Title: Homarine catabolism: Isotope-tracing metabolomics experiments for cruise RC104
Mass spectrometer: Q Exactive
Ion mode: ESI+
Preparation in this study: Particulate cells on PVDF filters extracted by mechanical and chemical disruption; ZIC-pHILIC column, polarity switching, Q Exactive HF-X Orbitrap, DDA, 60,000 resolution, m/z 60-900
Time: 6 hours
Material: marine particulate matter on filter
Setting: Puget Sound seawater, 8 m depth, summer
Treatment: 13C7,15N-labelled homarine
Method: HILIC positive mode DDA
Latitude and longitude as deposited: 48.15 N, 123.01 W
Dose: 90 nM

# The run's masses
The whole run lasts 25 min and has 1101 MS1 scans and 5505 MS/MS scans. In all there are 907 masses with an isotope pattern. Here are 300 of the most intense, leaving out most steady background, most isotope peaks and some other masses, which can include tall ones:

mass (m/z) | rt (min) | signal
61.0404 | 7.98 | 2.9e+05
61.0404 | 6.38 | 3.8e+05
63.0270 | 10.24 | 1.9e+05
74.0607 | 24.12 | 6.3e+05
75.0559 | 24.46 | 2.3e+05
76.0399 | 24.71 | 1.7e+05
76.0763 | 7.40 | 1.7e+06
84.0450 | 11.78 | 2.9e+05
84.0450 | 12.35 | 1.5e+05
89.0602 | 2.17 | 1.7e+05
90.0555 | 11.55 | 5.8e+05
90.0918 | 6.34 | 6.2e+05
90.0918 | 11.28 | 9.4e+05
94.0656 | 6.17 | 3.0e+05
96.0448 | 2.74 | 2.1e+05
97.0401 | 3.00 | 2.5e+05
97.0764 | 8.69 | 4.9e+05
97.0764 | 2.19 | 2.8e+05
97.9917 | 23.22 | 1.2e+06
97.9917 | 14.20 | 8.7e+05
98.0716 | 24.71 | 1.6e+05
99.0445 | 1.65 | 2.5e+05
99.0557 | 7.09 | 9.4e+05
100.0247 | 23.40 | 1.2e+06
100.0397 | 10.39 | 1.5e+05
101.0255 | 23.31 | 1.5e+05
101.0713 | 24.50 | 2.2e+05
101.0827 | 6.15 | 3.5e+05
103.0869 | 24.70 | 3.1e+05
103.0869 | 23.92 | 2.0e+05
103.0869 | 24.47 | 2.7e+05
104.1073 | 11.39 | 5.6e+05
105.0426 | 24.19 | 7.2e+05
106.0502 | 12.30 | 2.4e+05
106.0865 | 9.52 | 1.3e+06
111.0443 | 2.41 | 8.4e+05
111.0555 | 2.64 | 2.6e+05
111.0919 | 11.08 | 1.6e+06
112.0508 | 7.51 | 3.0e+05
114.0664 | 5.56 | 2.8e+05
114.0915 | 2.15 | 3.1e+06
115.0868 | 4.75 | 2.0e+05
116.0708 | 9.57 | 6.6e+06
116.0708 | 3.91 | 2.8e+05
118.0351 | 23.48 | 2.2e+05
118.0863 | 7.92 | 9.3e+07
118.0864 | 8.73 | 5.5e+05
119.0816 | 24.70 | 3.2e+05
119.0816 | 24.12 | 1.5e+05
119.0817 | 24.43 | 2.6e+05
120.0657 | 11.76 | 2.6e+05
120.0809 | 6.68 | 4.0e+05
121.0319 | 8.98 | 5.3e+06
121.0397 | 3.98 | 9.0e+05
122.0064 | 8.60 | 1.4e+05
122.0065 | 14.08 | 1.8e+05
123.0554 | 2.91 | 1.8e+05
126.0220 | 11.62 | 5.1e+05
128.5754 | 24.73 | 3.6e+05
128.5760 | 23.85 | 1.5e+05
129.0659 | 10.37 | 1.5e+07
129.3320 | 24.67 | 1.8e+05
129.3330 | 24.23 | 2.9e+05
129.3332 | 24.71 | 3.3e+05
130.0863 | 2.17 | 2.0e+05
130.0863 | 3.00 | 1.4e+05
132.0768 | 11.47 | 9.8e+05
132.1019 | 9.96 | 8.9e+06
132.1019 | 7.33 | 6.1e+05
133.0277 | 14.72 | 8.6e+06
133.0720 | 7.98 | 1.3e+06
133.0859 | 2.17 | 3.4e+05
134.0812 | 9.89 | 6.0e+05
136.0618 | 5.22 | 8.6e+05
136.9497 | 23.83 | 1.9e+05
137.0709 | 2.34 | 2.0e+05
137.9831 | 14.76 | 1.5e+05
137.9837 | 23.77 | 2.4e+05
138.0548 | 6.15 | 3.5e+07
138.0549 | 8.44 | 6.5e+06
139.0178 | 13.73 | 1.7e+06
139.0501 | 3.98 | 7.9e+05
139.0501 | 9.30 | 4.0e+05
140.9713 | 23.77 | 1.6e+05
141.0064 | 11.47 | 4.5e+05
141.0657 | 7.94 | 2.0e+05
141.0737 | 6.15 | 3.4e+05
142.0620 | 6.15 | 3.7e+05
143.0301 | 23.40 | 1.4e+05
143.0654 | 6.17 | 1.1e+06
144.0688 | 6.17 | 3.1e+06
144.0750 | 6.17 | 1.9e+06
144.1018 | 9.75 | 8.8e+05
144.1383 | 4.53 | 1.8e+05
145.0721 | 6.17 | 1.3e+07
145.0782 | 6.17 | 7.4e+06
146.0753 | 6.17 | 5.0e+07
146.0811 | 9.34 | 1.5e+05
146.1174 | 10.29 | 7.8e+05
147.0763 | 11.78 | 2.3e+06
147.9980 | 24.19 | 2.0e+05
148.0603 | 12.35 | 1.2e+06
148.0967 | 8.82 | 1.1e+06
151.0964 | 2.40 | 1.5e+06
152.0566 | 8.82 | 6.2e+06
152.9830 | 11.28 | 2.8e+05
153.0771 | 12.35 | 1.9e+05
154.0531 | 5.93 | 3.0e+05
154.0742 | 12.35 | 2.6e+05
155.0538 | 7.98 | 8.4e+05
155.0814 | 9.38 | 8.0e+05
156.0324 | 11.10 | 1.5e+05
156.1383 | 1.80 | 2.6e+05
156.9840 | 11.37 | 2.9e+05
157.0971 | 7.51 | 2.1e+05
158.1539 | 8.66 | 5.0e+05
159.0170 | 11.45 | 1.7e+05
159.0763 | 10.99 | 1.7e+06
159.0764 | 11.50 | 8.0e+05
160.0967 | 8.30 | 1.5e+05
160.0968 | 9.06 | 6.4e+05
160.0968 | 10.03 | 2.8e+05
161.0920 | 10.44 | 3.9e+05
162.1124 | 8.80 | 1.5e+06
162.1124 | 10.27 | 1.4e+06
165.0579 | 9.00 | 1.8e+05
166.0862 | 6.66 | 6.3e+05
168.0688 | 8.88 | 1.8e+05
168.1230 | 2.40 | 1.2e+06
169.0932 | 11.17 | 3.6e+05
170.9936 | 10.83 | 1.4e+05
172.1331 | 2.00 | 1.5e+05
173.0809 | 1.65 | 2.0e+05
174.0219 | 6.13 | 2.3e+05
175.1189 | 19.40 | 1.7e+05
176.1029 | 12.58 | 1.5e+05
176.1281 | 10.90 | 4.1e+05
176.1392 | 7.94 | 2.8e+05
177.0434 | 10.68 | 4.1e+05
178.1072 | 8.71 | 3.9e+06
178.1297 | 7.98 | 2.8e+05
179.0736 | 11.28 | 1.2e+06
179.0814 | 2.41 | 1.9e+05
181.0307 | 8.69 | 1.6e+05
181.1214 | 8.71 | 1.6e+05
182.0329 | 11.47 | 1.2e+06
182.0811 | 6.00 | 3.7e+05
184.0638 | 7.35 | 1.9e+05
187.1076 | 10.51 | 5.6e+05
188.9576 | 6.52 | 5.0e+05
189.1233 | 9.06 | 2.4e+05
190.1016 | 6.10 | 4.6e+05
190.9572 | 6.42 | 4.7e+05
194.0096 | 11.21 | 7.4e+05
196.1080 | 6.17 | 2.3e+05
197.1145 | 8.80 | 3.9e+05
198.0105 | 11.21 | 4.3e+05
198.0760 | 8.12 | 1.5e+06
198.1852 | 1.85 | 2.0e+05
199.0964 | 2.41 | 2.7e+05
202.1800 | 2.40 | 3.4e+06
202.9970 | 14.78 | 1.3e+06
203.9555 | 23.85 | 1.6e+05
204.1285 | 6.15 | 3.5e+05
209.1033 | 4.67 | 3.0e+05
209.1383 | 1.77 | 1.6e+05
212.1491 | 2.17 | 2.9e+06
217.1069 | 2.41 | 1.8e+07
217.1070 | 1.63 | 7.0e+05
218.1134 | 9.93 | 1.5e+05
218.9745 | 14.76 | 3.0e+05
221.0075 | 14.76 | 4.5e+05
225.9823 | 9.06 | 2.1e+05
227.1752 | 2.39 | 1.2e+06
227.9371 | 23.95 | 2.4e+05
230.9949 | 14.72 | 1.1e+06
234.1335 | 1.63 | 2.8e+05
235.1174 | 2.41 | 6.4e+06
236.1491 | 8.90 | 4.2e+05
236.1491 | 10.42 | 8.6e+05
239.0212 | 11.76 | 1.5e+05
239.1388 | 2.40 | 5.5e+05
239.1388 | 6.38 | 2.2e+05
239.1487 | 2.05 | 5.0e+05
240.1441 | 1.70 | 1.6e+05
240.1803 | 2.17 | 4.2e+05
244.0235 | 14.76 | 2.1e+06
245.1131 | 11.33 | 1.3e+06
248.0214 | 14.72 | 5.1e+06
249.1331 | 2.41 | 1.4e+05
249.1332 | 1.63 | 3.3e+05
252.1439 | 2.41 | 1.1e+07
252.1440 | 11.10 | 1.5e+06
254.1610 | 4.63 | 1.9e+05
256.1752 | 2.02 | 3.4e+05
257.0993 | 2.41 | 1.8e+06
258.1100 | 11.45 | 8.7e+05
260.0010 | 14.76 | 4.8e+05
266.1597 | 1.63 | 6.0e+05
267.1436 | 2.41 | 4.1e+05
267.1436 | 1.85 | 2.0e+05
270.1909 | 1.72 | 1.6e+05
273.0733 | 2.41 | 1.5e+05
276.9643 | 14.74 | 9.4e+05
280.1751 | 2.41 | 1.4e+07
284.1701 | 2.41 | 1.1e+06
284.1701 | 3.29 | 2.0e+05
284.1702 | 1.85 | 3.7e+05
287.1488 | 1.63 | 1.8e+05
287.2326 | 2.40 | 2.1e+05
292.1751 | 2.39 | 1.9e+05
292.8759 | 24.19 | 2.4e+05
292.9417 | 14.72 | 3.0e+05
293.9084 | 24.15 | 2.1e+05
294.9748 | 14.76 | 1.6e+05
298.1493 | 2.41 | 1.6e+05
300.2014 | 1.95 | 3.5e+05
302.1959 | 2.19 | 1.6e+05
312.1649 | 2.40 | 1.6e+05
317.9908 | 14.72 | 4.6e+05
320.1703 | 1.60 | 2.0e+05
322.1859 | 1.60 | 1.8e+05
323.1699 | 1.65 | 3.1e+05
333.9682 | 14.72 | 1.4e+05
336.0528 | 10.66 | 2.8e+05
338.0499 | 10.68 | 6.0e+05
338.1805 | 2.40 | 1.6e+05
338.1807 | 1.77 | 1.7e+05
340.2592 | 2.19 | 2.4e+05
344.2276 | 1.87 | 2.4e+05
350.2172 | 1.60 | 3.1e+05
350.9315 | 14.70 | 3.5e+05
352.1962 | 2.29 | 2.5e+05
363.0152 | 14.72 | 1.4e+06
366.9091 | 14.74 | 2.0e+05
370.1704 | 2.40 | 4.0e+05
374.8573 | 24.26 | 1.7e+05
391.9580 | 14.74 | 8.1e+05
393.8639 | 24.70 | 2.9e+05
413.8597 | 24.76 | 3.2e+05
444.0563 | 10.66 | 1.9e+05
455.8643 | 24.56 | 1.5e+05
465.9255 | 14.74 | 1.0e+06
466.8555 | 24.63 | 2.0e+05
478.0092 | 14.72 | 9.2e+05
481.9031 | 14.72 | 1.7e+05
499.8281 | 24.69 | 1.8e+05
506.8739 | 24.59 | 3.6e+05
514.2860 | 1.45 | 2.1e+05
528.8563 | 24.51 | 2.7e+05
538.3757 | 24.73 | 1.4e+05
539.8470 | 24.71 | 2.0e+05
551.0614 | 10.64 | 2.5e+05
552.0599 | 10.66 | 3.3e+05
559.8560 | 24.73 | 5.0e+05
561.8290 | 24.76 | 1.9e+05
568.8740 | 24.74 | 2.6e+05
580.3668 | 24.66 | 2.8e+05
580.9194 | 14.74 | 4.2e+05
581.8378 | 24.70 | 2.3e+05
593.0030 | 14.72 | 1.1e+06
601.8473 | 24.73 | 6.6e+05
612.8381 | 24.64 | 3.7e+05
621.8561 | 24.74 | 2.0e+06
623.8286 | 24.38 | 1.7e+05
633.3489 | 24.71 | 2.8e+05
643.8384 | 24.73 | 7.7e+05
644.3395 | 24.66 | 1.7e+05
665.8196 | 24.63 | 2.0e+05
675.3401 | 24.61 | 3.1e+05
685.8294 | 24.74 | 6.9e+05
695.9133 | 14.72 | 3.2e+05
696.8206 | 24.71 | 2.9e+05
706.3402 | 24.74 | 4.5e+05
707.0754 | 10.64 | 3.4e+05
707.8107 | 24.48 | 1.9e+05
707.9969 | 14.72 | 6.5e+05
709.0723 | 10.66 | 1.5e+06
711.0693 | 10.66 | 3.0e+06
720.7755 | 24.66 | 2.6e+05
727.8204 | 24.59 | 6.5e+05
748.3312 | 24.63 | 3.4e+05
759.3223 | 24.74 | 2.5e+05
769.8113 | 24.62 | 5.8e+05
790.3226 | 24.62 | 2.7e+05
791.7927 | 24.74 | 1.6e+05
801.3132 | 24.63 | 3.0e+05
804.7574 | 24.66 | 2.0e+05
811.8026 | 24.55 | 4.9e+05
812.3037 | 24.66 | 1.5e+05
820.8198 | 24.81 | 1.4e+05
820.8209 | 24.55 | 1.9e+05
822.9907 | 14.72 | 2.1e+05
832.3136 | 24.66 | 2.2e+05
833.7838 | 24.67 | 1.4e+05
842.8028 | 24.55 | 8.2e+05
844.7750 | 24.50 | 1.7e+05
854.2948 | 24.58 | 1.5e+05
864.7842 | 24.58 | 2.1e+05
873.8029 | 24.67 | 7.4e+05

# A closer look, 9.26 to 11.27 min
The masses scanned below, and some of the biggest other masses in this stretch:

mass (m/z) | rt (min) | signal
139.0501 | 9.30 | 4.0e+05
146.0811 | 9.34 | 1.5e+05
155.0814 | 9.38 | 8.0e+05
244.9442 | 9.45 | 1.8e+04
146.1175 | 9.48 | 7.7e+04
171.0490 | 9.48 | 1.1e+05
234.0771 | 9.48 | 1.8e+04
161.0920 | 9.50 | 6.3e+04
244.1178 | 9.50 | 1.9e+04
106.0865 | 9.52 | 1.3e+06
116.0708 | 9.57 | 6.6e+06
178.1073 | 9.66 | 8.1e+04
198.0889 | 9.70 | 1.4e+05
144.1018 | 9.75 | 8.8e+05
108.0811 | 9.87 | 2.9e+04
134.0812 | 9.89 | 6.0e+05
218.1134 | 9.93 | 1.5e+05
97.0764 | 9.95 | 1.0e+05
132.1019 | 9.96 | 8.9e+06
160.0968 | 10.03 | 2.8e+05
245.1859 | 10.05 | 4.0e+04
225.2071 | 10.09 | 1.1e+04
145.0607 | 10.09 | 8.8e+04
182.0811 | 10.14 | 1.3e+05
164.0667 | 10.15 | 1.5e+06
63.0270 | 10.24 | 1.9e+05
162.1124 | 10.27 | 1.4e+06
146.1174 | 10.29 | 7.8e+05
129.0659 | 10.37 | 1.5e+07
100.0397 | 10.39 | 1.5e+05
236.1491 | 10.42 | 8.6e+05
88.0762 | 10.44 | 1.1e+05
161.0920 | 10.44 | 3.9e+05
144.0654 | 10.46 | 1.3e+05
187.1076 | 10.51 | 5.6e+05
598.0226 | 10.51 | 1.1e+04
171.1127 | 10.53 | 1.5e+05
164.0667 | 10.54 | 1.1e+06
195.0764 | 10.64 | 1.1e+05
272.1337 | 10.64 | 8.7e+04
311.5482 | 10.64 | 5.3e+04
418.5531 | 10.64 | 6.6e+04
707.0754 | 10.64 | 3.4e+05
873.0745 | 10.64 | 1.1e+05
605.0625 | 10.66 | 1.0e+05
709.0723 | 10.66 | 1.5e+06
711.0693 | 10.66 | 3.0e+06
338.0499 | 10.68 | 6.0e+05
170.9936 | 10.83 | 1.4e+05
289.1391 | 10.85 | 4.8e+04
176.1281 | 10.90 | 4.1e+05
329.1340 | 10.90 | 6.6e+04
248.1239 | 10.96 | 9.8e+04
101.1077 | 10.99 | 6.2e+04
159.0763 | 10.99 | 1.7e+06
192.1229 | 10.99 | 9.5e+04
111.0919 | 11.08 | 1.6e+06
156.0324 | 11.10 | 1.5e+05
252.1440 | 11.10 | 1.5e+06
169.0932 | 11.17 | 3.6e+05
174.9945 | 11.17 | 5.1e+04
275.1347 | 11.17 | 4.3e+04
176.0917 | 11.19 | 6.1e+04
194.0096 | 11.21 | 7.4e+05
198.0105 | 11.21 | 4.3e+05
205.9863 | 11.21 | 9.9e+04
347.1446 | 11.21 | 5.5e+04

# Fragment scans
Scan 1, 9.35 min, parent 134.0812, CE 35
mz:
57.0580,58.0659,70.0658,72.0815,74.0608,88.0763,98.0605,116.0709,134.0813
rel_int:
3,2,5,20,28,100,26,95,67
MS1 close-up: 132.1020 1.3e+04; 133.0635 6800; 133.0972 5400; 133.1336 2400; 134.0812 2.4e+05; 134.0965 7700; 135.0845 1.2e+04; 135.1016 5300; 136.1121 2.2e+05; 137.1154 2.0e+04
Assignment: Likely formula C5H11NO3 ([M+H]+, ion C5H12NO3+). Class: Carboxylic acids and derivatives.
Peak formulas, by exact mass:
  m/z 134.0813 C5H12NO3+ (precursor)
  m/z 116.0709 C5H10NO2+ loss of H2O
  m/z 98.0605 C5H8NO+ loss of 2 H2O
  m/z 88.0763 C4H10NO+ loss of CH2O2
  m/z 74.0608 C3H8NO+ loss of C2H4O2
  m/z 72.0815 C4H10N+ loss of CH2O3
  m/z 70.0658 C4H8N+ loss of CH2O2 + H2O
Chance of each structure for C5H11NO3 [M+H]+:
  0.06 2-Amino-4-hydroxy-3-methylbutanoic acid, CC(CO)C(N)C(=O)O
  0.06 CC(C)(O)C(N)C(=O)O
  0.04 CCC(O)C(N)C(=O)O
  0.84 something else

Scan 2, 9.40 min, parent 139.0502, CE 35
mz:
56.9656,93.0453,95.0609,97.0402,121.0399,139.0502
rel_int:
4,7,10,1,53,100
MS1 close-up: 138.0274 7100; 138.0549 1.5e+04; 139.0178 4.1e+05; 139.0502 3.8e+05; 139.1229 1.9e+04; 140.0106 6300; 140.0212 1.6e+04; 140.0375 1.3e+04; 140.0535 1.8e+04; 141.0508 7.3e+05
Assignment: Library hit: Urocanic acid; C6H6N2O2; [M+H]+; O=C(O)C=Cc1c[nH]cn1. Stereochemistry is not determined.
Peak formulas, by exact mass:
  m/z 139.0502 C6H7N2O2+ (precursor)
  m/z 121.0399 C6H5N2O+ loss of H2O
  m/z 97.0402 C4H5N2O+ loss of C2H2O
  m/z 95.0609 C5H7N2+ loss of CO2
  m/z 93.0453 C5H5N2+ loss of CH2O2

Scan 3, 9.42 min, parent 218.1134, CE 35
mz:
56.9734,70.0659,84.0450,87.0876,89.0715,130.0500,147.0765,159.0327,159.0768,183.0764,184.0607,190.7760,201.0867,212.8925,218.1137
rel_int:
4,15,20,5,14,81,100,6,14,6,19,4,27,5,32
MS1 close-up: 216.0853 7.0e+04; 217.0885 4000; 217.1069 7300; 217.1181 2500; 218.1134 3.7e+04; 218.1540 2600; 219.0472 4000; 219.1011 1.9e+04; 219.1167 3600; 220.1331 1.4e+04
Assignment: Tentatively Alanyl-l-glutamine, CC(N)C(=O)NC(CCC(N)=O)C(=O)O or a related isomer (C8H15N3O4, [M+H]+). Class: Carboxylic acids and derivatives.
Peak formulas, by exact mass:
  m/z 218.1137 C8H16N3O4+ (precursor)
  m/z 201.0867 C8H13N2O4+ loss of NH3
  m/z 183.0764 C8H11N2O3+ loss of H2O + NH3
  m/z 159.0768 C6H11N2O3+ loss of C2H5NO
  m/z 147.0765 C5H11N2O3+ loss of C3H5NO
  m/z 130.0500 C5H8NO3+ loss of C3H8N2O
  m/z 89.0715 C3H9N2O+
  m/z 84.0450 C4H6NO+
  m/z 70.0659 C4H8N+

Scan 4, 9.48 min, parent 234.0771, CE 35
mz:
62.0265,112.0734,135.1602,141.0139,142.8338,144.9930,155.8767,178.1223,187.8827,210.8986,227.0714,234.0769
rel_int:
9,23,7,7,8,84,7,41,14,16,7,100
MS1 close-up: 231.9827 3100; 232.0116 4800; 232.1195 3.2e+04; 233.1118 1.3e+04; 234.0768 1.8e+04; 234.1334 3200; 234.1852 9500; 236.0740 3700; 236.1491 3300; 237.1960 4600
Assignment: The ion is C7H17NNaO4S+. This ion alone may not settle the call.
Peak formulas, by exact mass:
  m/z 234.0769 C7H17NNaO4S+ (precursor)
  m/z 144.9930 C3H6NaO3S+ loss of C4H11NO
  m/z 112.0734 C4H11NNaO+

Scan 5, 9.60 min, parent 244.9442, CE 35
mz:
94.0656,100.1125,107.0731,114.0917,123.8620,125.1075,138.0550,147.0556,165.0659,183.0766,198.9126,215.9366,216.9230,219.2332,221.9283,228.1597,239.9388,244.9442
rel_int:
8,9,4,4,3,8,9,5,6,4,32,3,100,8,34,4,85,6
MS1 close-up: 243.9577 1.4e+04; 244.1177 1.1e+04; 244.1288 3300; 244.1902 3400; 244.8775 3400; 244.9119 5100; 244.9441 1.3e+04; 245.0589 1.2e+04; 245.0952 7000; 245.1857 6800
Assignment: Reads as inorganic or metal-containing ion. The spectrum may be mixed.

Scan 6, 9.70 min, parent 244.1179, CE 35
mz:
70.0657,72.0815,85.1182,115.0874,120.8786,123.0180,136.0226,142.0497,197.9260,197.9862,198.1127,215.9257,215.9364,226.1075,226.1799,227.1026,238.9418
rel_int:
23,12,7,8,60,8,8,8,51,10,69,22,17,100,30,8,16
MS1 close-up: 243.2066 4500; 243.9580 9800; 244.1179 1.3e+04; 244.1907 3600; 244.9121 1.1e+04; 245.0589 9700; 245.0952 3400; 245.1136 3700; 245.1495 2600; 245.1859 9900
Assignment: Tentative composition C11H18NO5+. The spectrum may be mixed.
Peak formulas, by exact mass:
  m/z 226.1075 C11H16NO4+ loss of H2O
  m/z 198.1127 C10H16NO3+ loss of CH2O2
  m/z 142.0497 C6H8NO3+
  m/z 72.0815 C4H10N+
  m/z 70.0657 C4H8N+

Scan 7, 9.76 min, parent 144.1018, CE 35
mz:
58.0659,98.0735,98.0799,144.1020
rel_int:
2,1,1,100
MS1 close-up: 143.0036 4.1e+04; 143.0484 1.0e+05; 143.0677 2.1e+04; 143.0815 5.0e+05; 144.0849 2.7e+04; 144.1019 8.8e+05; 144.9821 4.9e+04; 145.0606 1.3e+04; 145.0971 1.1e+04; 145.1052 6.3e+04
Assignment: The ion is C7H14NO2+.
Peak formulas, by exact mass:
  m/z 144.1020 C7H14NO2+ (precursor)
  m/z 58.0659 C3H8N+ loss of C4H6O2

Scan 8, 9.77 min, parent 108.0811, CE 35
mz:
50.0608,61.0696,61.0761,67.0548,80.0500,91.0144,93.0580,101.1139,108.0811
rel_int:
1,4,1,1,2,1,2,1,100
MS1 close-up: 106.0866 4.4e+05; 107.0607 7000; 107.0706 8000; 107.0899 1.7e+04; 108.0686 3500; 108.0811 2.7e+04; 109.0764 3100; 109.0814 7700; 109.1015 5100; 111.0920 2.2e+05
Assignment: Tentative composition C7H10N+. The call may need more than this one scan.

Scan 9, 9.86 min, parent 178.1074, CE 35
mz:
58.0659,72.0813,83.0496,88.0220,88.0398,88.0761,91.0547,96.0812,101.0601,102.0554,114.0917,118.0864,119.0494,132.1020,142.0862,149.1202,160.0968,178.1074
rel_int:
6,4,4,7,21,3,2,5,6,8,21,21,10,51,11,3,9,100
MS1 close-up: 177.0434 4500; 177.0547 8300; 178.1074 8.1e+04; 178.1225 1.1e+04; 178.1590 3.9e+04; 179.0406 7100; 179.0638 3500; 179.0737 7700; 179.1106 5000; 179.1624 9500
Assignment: Likely formula C7H15NO4 ([M+H]+, ion C7H16NO4+). Class: Carboxylic acids and derivatives.
Peak formulas, by exact mass:
  m/z 178.1074 C7H16NO4+ (precursor)
  m/z 160.0968 C7H14NO3+ loss of H2O
  m/z 142.0862 C7H12NO2+ loss of 2 H2O
  m/z 132.1020 C6H14NO2+ loss of CH2O2
  m/z 118.0864 C5H12NO2+ loss of C2H4O2
  m/z 114.0917 C6H12NO+ loss of CH2O2 + H2O
  m/z 102.0554 C4H8NO2+ loss of C3H8O2
  m/z 101.0601 C5H9O2+ loss of C2H7NO2
  m/z 96.0812 C6H10N+
  m/z 88.0761 C4H10NO+ loss of C3H6O3
  m/z 88.0398 C3H6NO2+ loss of C4H10O2
  m/z 83.0496 C5H7O+
  m/z 72.0813 C4H10N+
  m/z 58.0659 C3H8N+
Chance of each structure for C7H15NO4 [M+H]+:
  0.08 CC(CO)NC(C(=O)O)C(C)O
  0.07 CC(NC(C)(C)C(=O)O)C(O)O
  0.04 2-[[(2S)-1,1-dihydroxypropan-2-yl]amino]butanoic acid, CCC(NC(C)C(O)O)C(=O)O
  0.81 something else

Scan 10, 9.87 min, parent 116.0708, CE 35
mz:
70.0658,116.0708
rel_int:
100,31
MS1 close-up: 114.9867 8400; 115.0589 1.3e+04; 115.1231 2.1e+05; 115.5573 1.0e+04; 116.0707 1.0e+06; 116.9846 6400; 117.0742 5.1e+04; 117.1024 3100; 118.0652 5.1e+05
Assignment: The ion is C5H10NO2+. Class: Carboxylic acids and derivatives.
Peak formulas, by exact mass:
  m/z 116.0708 C5H10NO2+ (precursor)
  m/z 70.0658 C4H8N+ loss of CH2O2
Chance of each structure for C5H9NO2 [M+H]+:
  0.36 Proline, O=C(O)C1CCCN1
  0.64 something else

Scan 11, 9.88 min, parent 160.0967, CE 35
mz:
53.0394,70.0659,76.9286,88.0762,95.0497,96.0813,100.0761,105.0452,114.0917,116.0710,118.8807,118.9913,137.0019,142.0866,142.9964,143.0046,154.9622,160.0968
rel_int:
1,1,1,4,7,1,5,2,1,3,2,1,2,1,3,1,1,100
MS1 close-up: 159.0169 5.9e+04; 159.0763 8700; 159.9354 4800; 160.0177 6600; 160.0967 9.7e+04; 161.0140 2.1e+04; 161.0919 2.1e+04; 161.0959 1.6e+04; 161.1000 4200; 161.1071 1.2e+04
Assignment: The ion is C7H14NO3+.
Peak formulas, by exact mass:
  m/z 160.0968 C7H14NO3+ (precursor)
  m/z 142.0866 C7H12NO2+ loss of H2O
  m/z 116.0710 C5H10NO2+ loss of C2H4O
  m/z 114.0917 C6H12NO+ loss of CH2O2
  m/z 100.0761 C5H10NO+ loss of C2H4O2
  m/z 96.0813 C6H10N+ loss of CH2O2 + H2O
  m/z 95.0497 C6H7O+
  m/z 88.0762 C4H10NO+ loss of C3H4O2
  m/z 70.0659 C4H8N+ loss of C3H6O3
  m/z 53.0394 C4H5+

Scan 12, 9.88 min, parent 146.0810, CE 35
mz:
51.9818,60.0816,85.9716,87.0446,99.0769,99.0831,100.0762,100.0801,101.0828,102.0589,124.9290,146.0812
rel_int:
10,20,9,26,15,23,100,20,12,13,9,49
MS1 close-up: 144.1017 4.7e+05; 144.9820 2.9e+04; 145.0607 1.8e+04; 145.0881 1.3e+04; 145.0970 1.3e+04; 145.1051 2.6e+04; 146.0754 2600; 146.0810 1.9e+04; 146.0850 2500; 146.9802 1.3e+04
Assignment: Likely formula C6H11NO3 ([M+H]+, ion C6H12NO3+).
Peak formulas, by exact mass:
  m/z 146.0812 C6H12NO3+ (precursor)
  m/z 100.0762 C5H10NO+ loss of CH2O2
  m/z 87.0446 C4H7O2+ loss of C2H5NO
  m/z 60.0816 C3H10N+ loss of C3H2O3
Chance of each structure for C6H11NO3 [M+H]+:
  0.20 N-(2-Carboxymethyl)-morpholine, O=C(O)CN1CCOCC1
  0.06 O=C(O)C1CCC(O)CN1
  0.74 something else

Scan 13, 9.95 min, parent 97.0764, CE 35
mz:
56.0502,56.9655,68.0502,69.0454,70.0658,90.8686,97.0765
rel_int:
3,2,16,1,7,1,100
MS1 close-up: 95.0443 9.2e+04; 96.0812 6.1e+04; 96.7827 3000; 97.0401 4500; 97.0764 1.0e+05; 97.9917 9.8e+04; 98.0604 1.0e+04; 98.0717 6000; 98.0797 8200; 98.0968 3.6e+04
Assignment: Tentative composition C5H9N2+.
Peak formulas, by exact mass:
  m/z 97.0765 C5H9N2+ (precursor)
  m/z 70.0658 C4H8N+ loss of HCN
  m/z 69.0454 C3H5N2+ loss of C2H4
  m/z 68.0502 C4H6N+ loss of CH3N
  m/z 56.0502 C3H6N+ loss of C2H3N

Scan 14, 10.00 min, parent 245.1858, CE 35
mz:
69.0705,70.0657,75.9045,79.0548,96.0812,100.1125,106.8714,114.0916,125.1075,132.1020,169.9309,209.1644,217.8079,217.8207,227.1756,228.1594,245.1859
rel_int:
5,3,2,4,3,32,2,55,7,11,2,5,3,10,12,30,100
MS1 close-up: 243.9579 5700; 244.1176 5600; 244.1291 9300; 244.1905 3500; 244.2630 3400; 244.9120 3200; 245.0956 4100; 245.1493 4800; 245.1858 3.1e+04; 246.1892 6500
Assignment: Likely formula C12H24N2O3 ([M+H]+, ion C12H25N2O3+).
Peak formulas, by exact mass:
  m/z 245.1859 C12H25N2O3+ (precursor)
  m/z 228.1594 C12H22NO3+ loss of NH3
  m/z 227.1756 C12H23N2O2+ loss of H2O
  m/z 132.1020 C6H14NO2+
  m/z 125.1075 C7H13N2+
  m/z 114.0916 C6H12NO+
  m/z 100.1125 C6H14N+
  m/z 96.0812 C6H10N+
  m/z 79.0548 C6H7+
  m/z 70.0657 C4H8N+
  m/z 69.0705 C5H9+
Chance of each structure for C12H24N2O3 [M+H]+:
  0.48 N-(6-aminohexanoyl)-6-aminohexanoic acid, NCCCCCC(=O)NCCCCCC(=O)O
  0.09 2-(6-aminohexanoylamino)-4-methylpentanoic acid, CC(C)CC(NC(=O)CCCCCN)C(=O)O
  0.43 something else

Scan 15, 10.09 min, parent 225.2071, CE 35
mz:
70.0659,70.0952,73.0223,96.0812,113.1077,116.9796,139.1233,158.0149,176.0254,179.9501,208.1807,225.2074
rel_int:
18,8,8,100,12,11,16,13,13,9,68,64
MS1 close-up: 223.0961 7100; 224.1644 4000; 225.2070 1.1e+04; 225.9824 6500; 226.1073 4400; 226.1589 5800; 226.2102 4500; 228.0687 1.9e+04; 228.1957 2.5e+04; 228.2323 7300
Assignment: Precursor loses NH3 to 208.1807. By mass alone: 139.1233 C8H15N2+, 113.1077 C6H13N2+, 96.0812 C6H10N+. Formula: undetermined. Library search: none.

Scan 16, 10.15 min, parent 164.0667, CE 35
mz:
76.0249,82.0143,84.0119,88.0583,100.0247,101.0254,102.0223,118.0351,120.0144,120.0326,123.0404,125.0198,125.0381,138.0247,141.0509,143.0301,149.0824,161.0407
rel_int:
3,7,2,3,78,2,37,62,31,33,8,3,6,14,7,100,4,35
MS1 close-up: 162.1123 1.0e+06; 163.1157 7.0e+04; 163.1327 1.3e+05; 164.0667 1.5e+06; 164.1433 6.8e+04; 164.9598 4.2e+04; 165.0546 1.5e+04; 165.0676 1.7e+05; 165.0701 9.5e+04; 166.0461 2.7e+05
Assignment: Reads as magnesium adduct ion (MgC6H10N3O+).

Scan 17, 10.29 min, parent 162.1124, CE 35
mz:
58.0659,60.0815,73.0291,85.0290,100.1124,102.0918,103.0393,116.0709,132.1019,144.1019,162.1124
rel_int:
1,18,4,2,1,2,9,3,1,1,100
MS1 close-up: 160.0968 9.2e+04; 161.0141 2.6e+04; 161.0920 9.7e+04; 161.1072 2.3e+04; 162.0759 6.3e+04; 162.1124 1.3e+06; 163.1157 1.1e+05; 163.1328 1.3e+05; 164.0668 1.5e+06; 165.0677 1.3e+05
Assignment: The ion is C7H16NO3+.
Peak formulas, by exact mass:
  m/z 162.1124 C7H16NO3+ (precursor)
  m/z 132.1019 C6H14NO2+ loss of CH2O
  m/z 116.0709 C5H10NO2+ loss of C2H6O
  m/z 103.0393 C4H7O3+ loss of C3H9N
  m/z 102.0918 C5H12NO+ loss of C2H4O2
  m/z 100.1124 C6H14N+ loss of CH2O3
  m/z 85.0290 C4H5O2+
  m/z 73.0291 C3H5O2+ loss of C4H11NO
  m/z 60.0815 C3H10N+

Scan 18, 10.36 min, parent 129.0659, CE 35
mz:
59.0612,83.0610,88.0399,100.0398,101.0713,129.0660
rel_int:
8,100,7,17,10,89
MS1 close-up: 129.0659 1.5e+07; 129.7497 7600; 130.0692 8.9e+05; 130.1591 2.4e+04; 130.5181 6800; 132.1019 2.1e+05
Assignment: Likely formula C5H8N2O2 ([M+H]+, ion C5H9N2O2+).
Peak formulas, by exact mass:
  m/z 129.0660 C5H9N2O2+ (precursor)
  m/z 101.0713 C4H9N2O+ loss of CO
  m/z 100.0398 C4H6NO2+ loss of CH3N
  m/z 88.0399 C3H6NO2+ loss of C2H3N
  m/z 83.0610 C4H7N2+ loss of CH2O2
  m/z 59.0612 C2H7N2+ loss of C3H2O2
Chance of each structure for C5H8N2O2 [M+H]+:
  0.10 1,2,5,6-tetrahydropyrimidine-6-carboxylic acid, O=C(O)C1CC=NCN1
  0.08 1,2,3,6-tetrahydropyrazine-2-carboxylic acid, O=C(O)C1CN=CCN1
  0.82 something else

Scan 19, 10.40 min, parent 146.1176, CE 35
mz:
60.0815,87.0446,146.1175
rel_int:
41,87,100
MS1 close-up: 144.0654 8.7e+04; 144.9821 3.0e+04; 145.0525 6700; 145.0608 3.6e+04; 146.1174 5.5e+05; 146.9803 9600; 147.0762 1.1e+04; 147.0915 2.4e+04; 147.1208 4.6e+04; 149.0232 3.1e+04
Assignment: The ion is C7H16NO2+.
Peak formulas, by exact mass:
  m/z 146.1175 C7H16NO2+ (precursor)
  m/z 87.0446 C4H7O2+ loss of C3H9N
  m/z 60.0815 C3H10N+ loss of C4H6O2
Chance of each structure for C7H16NO2 [M]+:
  0.41 Deoxycarnitine, C[N+](C)(C)CCCC(=O)O
  0.32 Acetylcholine, CC(=O)OCC[N+](C)(C)C
  0.27 something else

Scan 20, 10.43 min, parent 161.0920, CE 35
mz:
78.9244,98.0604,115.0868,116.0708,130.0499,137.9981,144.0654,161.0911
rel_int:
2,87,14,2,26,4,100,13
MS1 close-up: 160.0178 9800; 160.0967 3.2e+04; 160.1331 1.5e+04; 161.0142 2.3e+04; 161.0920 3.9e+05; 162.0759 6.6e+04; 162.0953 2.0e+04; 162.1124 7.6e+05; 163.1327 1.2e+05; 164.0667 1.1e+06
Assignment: [M+H]+ of C6H12N2O3; best candidate, uncertain: 5-amino-2-(methylamino)-5-oxopentanoic acid, CNC(CCC(N)=O)C(=O)O. Class: Carboxylic acids and derivatives.
Peak formulas, by exact mass:
  m/z 161.0911 C6H13N2O3+ (precursor)
  m/z 144.0654 C6H10NO3+ loss of NH3
  m/z 130.0499 C5H8NO3+ loss of CH5N
  m/z 115.0868 C5H11N2O+ loss of CH2O2
  m/z 98.0604 C5H8NO+ loss of CH5NO2
Chance of each structure for C6H12N2O3 [M+H]+:
  0.68 5-amino-2-(methylamino)-5-oxopentanoic acid, CNC(CCC(N)=O)C(=O)O
  0.32 something else

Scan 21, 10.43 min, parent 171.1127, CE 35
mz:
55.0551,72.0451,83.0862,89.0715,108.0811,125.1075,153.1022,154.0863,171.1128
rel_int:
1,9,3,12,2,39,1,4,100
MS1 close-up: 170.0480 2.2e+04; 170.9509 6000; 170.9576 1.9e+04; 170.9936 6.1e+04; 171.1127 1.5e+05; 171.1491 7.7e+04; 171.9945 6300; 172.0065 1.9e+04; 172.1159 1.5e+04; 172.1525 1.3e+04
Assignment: Likely formula C8H14N2O2 ([M+H]+, ion C8H15N2O2+). Class: Carboxylic acids and derivatives. The spectrum may be mixed.
Peak formulas, by exact mass:
  m/z 171.1128 C8H15N2O2+ (precursor)
  m/z 154.0863 C8H12NO2+ loss of NH3
  m/z 125.1075 C7H13N2+ loss of CH2O2
  m/z 108.0811 C7H10N+ loss of CH5NO2
  m/z 89.0715 C3H9N2O+ loss of C5H6O
  m/z 83.0862 C6H11+ loss of C2H4N2O2
  m/z 72.0451 C3H6NO+ loss of C5H9NO

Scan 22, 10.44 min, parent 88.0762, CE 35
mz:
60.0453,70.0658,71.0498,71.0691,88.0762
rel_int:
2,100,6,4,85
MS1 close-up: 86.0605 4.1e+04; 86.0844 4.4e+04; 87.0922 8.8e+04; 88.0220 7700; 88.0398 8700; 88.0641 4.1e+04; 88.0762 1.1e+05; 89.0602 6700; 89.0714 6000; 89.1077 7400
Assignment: Precursor loses H2O to 70.0658. By mass alone: 71.0498 C4H7O+. Formula: undetermined. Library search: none.

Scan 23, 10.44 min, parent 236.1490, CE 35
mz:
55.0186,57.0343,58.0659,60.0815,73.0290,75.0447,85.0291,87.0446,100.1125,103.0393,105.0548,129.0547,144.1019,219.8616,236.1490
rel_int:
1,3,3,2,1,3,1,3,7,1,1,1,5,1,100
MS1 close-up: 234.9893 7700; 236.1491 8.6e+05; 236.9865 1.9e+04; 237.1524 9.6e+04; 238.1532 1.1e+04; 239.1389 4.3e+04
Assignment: The ion is C10H22NO5+.
Peak formulas, by exact mass:
  m/z 236.1490 C10H22NO5+ (precursor)
  m/z 144.1019 C7H14NO2+ loss of C3H8O3
  m/z 129.0547 C6H9O3+
  m/z 105.0548 C4H9O3+
  m/z 103.0393 C4H7O3+
  m/z 100.1125 C6H14N+
  m/z 87.0446 C4H7O2+
  m/z 85.0291 C4H5O2+
  m/z 75.0447 C3H7O2+
  m/z 73.0290 C3H5O2+
  m/z 60.0815 C3H10N+
  m/z 58.0659 C3H8N+
  m/z 57.0343 C3H5O+
  m/z 55.0186 C3H3O+

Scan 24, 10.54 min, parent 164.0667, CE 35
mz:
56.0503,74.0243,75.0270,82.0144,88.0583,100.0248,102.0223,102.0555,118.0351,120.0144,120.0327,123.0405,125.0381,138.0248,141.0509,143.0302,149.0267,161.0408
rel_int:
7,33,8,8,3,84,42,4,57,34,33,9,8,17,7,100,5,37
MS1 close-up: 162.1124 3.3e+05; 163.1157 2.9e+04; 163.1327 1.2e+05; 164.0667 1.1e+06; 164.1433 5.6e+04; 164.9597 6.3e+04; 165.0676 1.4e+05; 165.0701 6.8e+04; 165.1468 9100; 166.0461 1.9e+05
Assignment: Reads as magnesium adduct ion (MgC6H10N3O+).

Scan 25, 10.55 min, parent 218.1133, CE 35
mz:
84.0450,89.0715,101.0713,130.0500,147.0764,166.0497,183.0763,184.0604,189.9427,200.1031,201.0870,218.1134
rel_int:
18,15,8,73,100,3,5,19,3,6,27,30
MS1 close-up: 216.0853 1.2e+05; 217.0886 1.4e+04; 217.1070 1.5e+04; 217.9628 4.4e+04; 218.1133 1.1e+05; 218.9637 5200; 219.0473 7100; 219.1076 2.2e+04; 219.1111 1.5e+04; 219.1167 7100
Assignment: Neutral formula C8H15N3O4 ([M+H]+); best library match Alanyl-l-glutamine, SMILES C(N)(=O)CCC(NC(=O)C(C)N)C(=O)O.
Peak formulas, by exact mass:
  m/z 218.1134 C8H16N3O4+ (precursor)
  m/z 201.0870 C8H13N2O4+ loss of NH3
  m/z 183.0763 C8H11N2O3+ loss of H2O + NH3
  m/z 147.0764 C5H11N2O3+ loss of C3H5NO
  m/z 130.0500 C5H8NO3+ (*C(CCC(N)=O)C(=O)O)
  m/z 101.0713 C4H9N2O+
  m/z 89.0715 C3H9N2O+
  m/z 84.0450 C4H6NO+

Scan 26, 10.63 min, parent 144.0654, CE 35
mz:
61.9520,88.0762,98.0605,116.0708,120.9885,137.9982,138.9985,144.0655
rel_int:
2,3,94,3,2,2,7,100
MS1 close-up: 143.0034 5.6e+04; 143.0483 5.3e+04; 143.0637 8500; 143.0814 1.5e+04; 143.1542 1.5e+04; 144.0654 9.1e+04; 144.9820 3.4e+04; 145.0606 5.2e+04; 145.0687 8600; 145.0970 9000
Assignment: This mass peaks at the same time as that of scan 20, and together they fit one molecule, C6H12N2O3, as [M+H]+ there and [M+H-NH3]+ here. The ion is then C6H10NO3+.
Peak formulas, by exact mass:
  m/z 144.0655 C6H10NO3+ (precursor)
  m/z 98.0605 C5H8NO+ loss of CH2O2

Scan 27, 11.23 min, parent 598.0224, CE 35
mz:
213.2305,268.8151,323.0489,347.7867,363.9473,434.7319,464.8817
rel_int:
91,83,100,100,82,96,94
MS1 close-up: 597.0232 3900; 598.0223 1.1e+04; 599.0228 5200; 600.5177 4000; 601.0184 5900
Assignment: Reads as inorganic or metal-containing ion.

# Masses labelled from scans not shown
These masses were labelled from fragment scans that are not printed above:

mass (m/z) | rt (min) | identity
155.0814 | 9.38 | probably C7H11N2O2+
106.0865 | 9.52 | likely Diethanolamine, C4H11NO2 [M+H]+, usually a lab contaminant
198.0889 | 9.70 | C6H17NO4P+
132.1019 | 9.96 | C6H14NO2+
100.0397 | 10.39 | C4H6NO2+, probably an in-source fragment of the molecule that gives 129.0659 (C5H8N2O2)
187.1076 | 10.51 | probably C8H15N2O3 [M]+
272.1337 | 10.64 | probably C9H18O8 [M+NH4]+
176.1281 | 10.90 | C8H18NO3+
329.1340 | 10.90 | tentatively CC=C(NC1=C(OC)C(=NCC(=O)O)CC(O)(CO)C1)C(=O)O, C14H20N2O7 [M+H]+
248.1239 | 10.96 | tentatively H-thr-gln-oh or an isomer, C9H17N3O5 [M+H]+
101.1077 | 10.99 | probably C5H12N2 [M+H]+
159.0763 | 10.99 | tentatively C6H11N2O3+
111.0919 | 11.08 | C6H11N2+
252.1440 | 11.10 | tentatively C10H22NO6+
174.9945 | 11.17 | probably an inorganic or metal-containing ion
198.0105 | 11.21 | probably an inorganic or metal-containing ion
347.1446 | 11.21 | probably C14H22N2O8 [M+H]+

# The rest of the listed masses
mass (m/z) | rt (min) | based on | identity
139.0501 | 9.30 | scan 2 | putatively Urocanic acid, C6H6N2O2 [M+H]+
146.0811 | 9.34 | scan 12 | probably C6H11NO3 [M+H]+
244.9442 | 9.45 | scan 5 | probably an inorganic or metal-containing ion
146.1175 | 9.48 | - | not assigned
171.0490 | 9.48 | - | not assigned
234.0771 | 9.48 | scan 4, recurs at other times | probably C7H17NNaO4S+ (perhaps background, or a peak's tail)
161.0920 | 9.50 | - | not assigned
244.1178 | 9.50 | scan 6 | tentatively C11H18NO5+ (the spectrum may be mixed)
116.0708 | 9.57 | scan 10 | C5H10NO2+
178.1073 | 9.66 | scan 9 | probably C7H15NO4 [M+H]+
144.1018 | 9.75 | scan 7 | C7H14NO2+
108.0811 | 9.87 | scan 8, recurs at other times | tentatively C7H10N+ (perhaps background, or a peak's tail)
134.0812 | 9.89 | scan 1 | probably C5H11NO3 [M+H]+
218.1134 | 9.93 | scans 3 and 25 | putatively Alanyl-l-glutamine, C8H15N3O4 [M+H]+
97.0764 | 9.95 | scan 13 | tentatively C5H9N2+
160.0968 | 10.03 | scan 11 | C7H14NO3+
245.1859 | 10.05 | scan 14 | probably C12H24N2O3 [M+H]+
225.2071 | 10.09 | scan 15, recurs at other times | not assigned (perhaps background, or a peak's tail)
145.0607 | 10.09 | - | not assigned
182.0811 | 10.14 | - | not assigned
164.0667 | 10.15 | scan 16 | probably a magnesium adduct ion
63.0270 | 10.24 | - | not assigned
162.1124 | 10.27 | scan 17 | C7H16NO3+
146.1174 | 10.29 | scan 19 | C7H16NO2+
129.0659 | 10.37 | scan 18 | probably C5H8N2O2 [M+H]+
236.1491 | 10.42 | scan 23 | C10H22NO5+
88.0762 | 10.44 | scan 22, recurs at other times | not assigned (perhaps background, or a peak's tail)
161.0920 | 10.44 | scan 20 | tentatively 5-amino-2-(methylamino)-5-oxopentanoic acid, C6H12N2O3 [M+H]+
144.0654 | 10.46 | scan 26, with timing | probably [M+H-NH3]+ of the molecule that gives 161.0920 (tentatively 5-amino-2-(methylamino)-5-oxopentanoic acid)
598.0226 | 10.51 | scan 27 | probably an inorganic or metal-containing ion
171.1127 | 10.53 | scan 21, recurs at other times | probably C8H14N2O2 [M+H]+ (the spectrum may be mixed) (perhaps background, or a peak's tail)
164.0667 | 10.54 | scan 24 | probably a magnesium adduct ion
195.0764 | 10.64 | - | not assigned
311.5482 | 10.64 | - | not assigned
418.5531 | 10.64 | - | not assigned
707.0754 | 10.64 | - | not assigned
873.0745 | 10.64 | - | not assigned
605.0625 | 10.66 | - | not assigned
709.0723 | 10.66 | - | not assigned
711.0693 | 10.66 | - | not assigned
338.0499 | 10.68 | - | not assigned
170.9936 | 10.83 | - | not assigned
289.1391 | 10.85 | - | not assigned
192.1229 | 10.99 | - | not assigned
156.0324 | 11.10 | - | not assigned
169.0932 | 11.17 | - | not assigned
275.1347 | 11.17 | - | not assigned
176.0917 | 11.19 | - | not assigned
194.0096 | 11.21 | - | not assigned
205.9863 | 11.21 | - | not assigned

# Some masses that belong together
- At 10.37 min, 2 masses probably come from one molecule, C5H8N2O2: 129.0659 [M+H]+ and 100.0397 fragment.
- At 10.44 min, 2 masses probably come from one molecule, tentatively 5-amino-2-(methylamino)-5-oxopentanoic acid (C6H12N2O3): 161.0920 [M+H]+ and 144.0654 [M+H-NH3]+.